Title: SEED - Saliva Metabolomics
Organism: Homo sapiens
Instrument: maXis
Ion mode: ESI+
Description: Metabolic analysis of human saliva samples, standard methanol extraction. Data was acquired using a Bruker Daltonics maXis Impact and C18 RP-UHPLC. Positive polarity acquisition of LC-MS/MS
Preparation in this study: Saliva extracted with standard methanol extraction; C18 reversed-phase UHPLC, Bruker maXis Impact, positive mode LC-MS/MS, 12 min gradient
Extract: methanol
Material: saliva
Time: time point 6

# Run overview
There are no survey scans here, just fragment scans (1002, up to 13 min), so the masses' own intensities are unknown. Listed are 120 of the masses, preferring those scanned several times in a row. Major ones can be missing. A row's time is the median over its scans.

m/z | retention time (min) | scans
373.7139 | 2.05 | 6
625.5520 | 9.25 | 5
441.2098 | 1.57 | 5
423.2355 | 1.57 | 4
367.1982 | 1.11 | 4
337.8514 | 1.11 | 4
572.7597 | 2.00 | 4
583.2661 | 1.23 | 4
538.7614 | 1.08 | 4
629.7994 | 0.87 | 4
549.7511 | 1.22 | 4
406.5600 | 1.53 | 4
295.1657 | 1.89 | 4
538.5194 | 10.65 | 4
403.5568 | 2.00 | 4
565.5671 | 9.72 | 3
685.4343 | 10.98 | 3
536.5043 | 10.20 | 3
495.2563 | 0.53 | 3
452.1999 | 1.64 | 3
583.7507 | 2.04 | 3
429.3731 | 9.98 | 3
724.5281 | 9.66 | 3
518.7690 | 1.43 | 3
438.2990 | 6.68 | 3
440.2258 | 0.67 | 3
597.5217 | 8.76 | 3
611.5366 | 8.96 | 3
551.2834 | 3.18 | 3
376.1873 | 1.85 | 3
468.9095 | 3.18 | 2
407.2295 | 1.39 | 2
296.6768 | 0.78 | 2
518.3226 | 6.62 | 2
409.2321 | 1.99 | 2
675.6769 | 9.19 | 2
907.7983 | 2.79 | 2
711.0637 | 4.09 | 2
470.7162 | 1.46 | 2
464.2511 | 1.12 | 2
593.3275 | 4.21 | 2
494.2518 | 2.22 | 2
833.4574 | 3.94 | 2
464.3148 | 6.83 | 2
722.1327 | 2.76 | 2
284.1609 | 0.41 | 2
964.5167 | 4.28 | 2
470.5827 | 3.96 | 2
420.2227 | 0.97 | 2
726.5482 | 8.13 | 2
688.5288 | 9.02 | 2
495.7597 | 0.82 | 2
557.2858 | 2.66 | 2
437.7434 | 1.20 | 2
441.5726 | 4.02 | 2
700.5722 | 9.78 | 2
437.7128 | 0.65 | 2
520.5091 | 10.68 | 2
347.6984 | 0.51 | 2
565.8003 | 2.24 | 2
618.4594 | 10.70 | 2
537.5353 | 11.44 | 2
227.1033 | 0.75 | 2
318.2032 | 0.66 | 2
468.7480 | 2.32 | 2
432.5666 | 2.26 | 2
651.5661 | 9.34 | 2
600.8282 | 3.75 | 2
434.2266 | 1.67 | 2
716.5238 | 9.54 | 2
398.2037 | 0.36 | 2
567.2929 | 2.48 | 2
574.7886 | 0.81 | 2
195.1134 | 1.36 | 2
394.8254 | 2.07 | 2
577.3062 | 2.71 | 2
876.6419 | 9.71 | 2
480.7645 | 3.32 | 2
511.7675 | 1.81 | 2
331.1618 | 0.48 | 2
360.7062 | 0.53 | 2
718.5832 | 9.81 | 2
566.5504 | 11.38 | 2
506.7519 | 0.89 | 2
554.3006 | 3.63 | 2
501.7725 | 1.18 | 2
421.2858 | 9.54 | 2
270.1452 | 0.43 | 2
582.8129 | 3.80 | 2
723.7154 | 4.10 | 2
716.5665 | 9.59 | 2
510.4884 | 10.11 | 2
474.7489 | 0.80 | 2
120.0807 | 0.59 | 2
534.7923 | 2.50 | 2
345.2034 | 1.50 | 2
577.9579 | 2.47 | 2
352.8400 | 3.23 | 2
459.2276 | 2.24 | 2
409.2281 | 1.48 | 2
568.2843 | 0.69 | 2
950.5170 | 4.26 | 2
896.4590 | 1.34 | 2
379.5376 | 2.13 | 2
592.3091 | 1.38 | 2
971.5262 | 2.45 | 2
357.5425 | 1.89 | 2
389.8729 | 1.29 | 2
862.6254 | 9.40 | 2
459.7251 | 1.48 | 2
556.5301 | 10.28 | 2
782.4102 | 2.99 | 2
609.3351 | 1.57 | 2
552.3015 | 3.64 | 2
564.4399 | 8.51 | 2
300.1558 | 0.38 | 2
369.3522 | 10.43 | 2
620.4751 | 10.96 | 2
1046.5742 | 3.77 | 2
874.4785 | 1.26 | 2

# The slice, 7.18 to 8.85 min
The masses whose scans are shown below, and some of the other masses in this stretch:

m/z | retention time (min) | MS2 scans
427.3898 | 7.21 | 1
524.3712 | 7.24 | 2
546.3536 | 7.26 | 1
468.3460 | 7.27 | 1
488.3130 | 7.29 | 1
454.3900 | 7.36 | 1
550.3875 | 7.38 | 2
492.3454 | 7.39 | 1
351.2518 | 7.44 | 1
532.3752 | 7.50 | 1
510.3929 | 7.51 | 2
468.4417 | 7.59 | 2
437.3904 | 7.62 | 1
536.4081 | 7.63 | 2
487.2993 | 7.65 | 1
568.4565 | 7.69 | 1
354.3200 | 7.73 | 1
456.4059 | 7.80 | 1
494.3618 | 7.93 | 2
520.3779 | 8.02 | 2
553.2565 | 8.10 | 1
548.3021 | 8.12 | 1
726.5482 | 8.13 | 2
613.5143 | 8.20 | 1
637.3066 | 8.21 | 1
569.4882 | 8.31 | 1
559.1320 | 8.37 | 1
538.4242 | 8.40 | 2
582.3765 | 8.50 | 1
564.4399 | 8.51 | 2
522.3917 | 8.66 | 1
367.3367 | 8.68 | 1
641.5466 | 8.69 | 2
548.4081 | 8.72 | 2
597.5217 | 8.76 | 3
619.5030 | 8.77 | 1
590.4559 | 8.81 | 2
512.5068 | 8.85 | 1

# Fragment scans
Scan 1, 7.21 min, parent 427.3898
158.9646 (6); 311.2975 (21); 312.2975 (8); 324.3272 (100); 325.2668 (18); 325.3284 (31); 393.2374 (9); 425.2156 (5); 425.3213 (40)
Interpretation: The ion is C25H51N2O3+. This scan alone may not settle the call.

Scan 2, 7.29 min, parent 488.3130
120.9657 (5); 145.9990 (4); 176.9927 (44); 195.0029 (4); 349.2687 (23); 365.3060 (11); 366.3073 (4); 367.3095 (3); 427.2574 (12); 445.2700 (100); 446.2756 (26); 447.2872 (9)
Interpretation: Probably LPE O-18:1, C23H48NO6P, as [M+Na]+. (p = 0.71)

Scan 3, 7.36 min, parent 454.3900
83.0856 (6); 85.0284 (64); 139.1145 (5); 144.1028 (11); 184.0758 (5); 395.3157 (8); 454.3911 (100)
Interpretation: Lipid: CAR 20:1 (C27H51NO4, [M+H]+).

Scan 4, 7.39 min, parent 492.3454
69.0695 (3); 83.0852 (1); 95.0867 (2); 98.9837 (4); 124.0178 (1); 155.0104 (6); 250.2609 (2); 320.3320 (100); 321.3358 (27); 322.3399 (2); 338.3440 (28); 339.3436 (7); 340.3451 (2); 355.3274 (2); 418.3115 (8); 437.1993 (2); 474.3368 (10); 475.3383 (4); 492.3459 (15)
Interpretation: Appears at about the same time as scan 3, and the two masses fit one molecule, C27H51NO4, as [M+H]+ there and [M+K]+ here. Going by this scan only: Probably LPE O-20:2, C25H50NO6P, as [M+H]+. (p = 0.88)

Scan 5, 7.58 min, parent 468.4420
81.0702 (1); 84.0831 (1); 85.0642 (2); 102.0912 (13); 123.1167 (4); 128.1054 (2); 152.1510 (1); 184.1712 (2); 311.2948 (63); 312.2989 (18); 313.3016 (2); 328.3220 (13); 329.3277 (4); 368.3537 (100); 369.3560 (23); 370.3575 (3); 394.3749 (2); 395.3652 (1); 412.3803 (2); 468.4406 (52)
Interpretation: Tentatively CCCCCCCCCCCCCCCCCC(=O)OCCN1C(C)(C)CC(O)CC1(C)C or a related isomer (C29H57NO3, [M+H]+). (p = 0.63)

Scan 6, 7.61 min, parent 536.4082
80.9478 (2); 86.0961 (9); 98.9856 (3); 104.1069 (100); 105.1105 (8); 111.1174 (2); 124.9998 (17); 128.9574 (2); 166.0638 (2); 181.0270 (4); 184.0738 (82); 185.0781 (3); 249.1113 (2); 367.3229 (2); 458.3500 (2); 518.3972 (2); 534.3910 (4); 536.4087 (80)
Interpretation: A weak lead: LPC O-20:1, C28H58NO6P, [M+H]+. (p = 0.56)

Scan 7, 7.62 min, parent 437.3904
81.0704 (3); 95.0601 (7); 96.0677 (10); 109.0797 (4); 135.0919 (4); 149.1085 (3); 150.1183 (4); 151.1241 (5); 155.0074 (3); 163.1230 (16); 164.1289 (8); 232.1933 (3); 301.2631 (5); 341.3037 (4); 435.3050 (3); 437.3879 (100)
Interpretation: Fragments with one fitting formula: 163.1230 C10H15N2+, 135.0919 C8H11N2+, 95.0601 C5H7N2+, 81.0704 C6H9+. Formula: undetermined. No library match.

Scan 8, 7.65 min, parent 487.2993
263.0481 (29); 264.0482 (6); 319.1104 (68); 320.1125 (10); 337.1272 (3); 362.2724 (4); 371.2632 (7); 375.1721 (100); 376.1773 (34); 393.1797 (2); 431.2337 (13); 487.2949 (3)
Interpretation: [M+H]+ of C29H43O4P; best candidate, uncertain: CC(C)(C)c1cc2c(c(C(C)(C)C)c1)OP(=O)(O)Oc1c(cc(C(C)(C)C)cc1C(C)(C)C)C2. (p = 0.58).
Possible structures for C29H43O4P [M+H]+ (probability): CC(C)(C)c1cc2c(c(C(C)(C)C)c1)OP(=O)(O)Oc1c(cc(C(C)(C)C)cc1C(C)(C)C)C2 (0.58); none of these (0.42)

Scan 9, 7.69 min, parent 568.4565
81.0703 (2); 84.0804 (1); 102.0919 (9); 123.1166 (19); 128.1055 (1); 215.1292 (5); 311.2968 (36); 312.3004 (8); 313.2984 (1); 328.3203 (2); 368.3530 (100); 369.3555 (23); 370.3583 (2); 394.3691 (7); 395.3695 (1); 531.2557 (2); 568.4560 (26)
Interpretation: Ion C33H62NO6+, likely [M+H]+ of C33H61NO6; structure open. (p = 0.85).
Possible structures for C33H61NO6 [M+H]+ (probability): CCCCCCCCCCCCCCCCCC(=O)OCCN1C(C)(C)CC(OC(=O)CCC(=O)O)CC1(C)C (in silico) (0.21); none of these (0.79)

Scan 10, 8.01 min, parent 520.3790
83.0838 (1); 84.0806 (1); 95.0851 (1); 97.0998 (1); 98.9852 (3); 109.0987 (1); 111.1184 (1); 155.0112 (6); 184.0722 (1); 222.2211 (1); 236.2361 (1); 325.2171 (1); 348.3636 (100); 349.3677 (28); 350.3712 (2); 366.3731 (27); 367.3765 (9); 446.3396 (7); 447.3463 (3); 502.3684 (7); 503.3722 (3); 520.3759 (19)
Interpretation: Probably LPE O-22:2, C27H54NO6P, as [M+H]+. (p = 0.89)

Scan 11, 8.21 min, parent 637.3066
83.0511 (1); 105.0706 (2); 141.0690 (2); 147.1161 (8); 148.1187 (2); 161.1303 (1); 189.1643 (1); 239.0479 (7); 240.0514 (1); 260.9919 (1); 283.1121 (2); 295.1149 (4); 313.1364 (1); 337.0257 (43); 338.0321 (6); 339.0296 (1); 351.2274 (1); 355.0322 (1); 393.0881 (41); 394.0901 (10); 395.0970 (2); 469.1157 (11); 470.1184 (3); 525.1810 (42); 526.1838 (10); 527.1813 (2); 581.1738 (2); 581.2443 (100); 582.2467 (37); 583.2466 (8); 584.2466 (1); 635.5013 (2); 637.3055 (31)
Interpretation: Precursor loses C4H8 to 581.2443. Best ion formula, uncertain: C33H51O8P2+. (p = 0.58).
Possible structures for C33H50O8P2 [M+H]+ (probability): CC(C)(C)c1ccc(OP2(=O)OCC3(CO2)COP(=O)(Oc2ccc(C(C)(C)C)cc2C(C)(C)C)OC3)c(C(C)(C)C)c1 (0.47); none of these (0.53)

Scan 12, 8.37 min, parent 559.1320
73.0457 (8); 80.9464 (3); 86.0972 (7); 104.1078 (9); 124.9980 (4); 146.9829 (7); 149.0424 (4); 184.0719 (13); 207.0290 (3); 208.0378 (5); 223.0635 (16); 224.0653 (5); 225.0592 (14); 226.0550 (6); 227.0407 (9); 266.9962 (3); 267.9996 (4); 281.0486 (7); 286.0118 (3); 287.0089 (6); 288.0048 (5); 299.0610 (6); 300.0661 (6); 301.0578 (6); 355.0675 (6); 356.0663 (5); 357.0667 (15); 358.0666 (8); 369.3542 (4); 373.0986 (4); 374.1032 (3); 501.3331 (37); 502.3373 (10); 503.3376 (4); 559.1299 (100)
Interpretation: Fragments with one fitting formula: 104.1078 C5H14NO+, 86.0972 C5H12N+. Often a marker: 104.1078 (choline); isomers are possible. Formula: undetermined. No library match.

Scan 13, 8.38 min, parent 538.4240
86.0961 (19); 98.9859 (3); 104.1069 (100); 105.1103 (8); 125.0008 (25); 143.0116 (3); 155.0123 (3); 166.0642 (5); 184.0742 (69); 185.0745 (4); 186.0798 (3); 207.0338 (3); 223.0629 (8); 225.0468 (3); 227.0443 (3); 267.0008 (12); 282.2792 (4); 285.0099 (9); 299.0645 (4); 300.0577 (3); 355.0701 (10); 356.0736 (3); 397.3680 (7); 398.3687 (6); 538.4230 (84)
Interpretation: A weak lead: LPC O-20:0, C28H60NO6P, [M+H]+. (p = 0.66)

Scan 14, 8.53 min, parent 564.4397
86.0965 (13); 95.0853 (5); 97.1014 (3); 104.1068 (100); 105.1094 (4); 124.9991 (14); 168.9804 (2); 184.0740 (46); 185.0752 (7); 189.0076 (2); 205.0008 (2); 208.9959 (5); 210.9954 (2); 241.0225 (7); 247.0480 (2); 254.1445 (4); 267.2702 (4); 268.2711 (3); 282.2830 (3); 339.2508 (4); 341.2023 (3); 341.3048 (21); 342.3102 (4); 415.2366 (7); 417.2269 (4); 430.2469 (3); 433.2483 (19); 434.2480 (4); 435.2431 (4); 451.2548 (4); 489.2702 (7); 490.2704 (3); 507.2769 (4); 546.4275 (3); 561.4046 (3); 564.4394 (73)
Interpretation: Ion C30H63NO6P+, likely [M+H]+ of C30H62NO6P; structure open. (p = 0.90)

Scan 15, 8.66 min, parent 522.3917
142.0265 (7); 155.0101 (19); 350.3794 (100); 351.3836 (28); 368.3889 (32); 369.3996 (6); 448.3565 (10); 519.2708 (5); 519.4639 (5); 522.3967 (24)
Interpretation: A weak lead: LPE O-22:1, C27H56NO6P, [M+H]+. (p = 0.86)

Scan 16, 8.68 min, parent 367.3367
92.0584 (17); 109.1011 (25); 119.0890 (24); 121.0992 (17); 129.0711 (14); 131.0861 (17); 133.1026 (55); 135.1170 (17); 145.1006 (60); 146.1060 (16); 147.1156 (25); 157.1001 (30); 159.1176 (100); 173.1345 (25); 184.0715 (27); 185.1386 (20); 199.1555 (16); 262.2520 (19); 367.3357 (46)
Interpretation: The ion is C27H43+.

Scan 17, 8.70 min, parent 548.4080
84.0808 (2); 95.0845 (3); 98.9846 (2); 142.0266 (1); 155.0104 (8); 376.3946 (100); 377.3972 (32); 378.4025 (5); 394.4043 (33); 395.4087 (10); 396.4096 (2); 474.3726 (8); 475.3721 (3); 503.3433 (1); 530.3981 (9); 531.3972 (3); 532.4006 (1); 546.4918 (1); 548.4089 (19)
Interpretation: Probably LPE O-24:2, C29H58NO6P, as [M+H]+. (p = 0.82)

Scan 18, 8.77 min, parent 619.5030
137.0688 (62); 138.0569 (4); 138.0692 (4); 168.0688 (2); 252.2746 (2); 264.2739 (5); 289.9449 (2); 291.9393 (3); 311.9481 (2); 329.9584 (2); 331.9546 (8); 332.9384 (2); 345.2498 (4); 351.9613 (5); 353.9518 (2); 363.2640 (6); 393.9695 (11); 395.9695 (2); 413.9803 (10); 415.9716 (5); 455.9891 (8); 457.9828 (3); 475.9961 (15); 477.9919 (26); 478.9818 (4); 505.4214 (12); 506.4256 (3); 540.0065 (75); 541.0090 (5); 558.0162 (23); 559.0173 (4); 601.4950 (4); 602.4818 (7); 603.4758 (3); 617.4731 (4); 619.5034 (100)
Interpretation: The ion is C35H68N2NaO5+. Another ion of the same compound would help confirm this.

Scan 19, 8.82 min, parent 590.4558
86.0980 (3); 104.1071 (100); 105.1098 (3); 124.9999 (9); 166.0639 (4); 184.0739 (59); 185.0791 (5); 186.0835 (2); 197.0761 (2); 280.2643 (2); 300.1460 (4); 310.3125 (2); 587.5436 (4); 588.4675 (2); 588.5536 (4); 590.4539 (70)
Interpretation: A weak lead: LPC O-24:2, C32H64NO6P, [M+H]+. (p = 0.52)

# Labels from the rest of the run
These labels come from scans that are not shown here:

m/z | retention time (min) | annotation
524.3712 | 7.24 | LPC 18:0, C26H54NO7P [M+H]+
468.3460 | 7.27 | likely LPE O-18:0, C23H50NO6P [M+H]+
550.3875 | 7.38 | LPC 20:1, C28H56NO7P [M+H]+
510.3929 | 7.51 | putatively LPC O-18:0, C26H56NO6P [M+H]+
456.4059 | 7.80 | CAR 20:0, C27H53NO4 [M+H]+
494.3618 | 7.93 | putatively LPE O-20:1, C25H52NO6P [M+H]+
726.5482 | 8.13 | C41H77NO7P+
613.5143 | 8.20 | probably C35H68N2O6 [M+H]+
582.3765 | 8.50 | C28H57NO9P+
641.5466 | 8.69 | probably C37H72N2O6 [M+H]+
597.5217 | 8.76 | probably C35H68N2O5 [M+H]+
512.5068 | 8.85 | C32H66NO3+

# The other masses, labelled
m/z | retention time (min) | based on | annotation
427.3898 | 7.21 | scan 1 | probably C25H51N2O3+
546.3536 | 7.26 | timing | probably [M+Na]+ of the molecule that gives 524.3712 (LPC 18:0)
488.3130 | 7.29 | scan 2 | likely LPE O-18:1, C23H48NO6P [M+Na]+
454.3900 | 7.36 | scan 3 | CAR 20:1, C27H51NO4 [M+H]+
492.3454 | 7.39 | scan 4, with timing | likely LPE O-20:2, C25H50NO6P [M+H]+, though it may just be [M+K]+ of the molecule that gives 454.3900 (CAR 20:1)
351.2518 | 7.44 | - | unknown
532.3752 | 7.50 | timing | probably [M+Na]+ of the molecule that gives 510.3929 (putatively LPC O-18:0)
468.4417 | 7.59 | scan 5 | tentatively CCCCCCCCCCCCCCCCCC(=O)OCCN1C(C)(C)CC(O)CC1(C)C or an isomer, C29H57NO3 [M+H]+, usually a lab contaminant
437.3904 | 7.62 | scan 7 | unknown
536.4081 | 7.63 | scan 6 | tentatively LPC O-20:1, C28H58NO6P [M+H]+
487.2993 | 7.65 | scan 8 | tentatively CC(C)(C)c1cc2c(c(C(C)(C)C)c1)OP(=O)(O)Oc1c(cc(C(C)(C)C)cc1C(C)(C)C)C2, C29H43O4P [M+H]+, usually a lab contaminant
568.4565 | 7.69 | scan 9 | probably C33H61NO6 [M+H]+
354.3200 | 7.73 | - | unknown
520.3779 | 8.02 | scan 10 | likely LPE O-22:2, C27H54NO6P [M+H]+
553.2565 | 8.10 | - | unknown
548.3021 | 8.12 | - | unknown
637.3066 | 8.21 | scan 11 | tentatively C33H51O8P2+
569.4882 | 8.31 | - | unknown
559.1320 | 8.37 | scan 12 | unknown
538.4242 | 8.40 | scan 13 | tentatively LPC O-20:0, C28H60NO6P [M+H]+
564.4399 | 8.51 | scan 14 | probably C30H62NO6P [M+H]+
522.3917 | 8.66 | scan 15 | tentatively LPE O-22:1, C27H56NO6P [M+H]+
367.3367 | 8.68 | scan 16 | probably C27H43+
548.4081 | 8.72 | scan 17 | likely LPE O-24:2, C29H58NO6P [M+H]+
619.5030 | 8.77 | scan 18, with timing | probably [M+Na]+ of the molecule that gives 597.5217 (C35H68N2O5)
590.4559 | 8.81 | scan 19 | tentatively LPC O-24:2, C32H64NO6P [M+H]+

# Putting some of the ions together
- At 7.24 min, 2 masses probably come from one molecule, LPC 18:0 (C26H54NO7P): 524.3712 [M+H]+ and 546.3536 [M+Na]+.
- At 7.51 min, 2 masses probably come from one molecule, putatively LPC O-18:0 (C26H56NO6P): 510.3929 [M+H]+ and 532.3752 [M+Na]+.
- At 8.76 min, 2 masses probably come from one molecule, C35H68N2O5: 597.5217 [M+H]+ and 619.5030 [M+Na]+.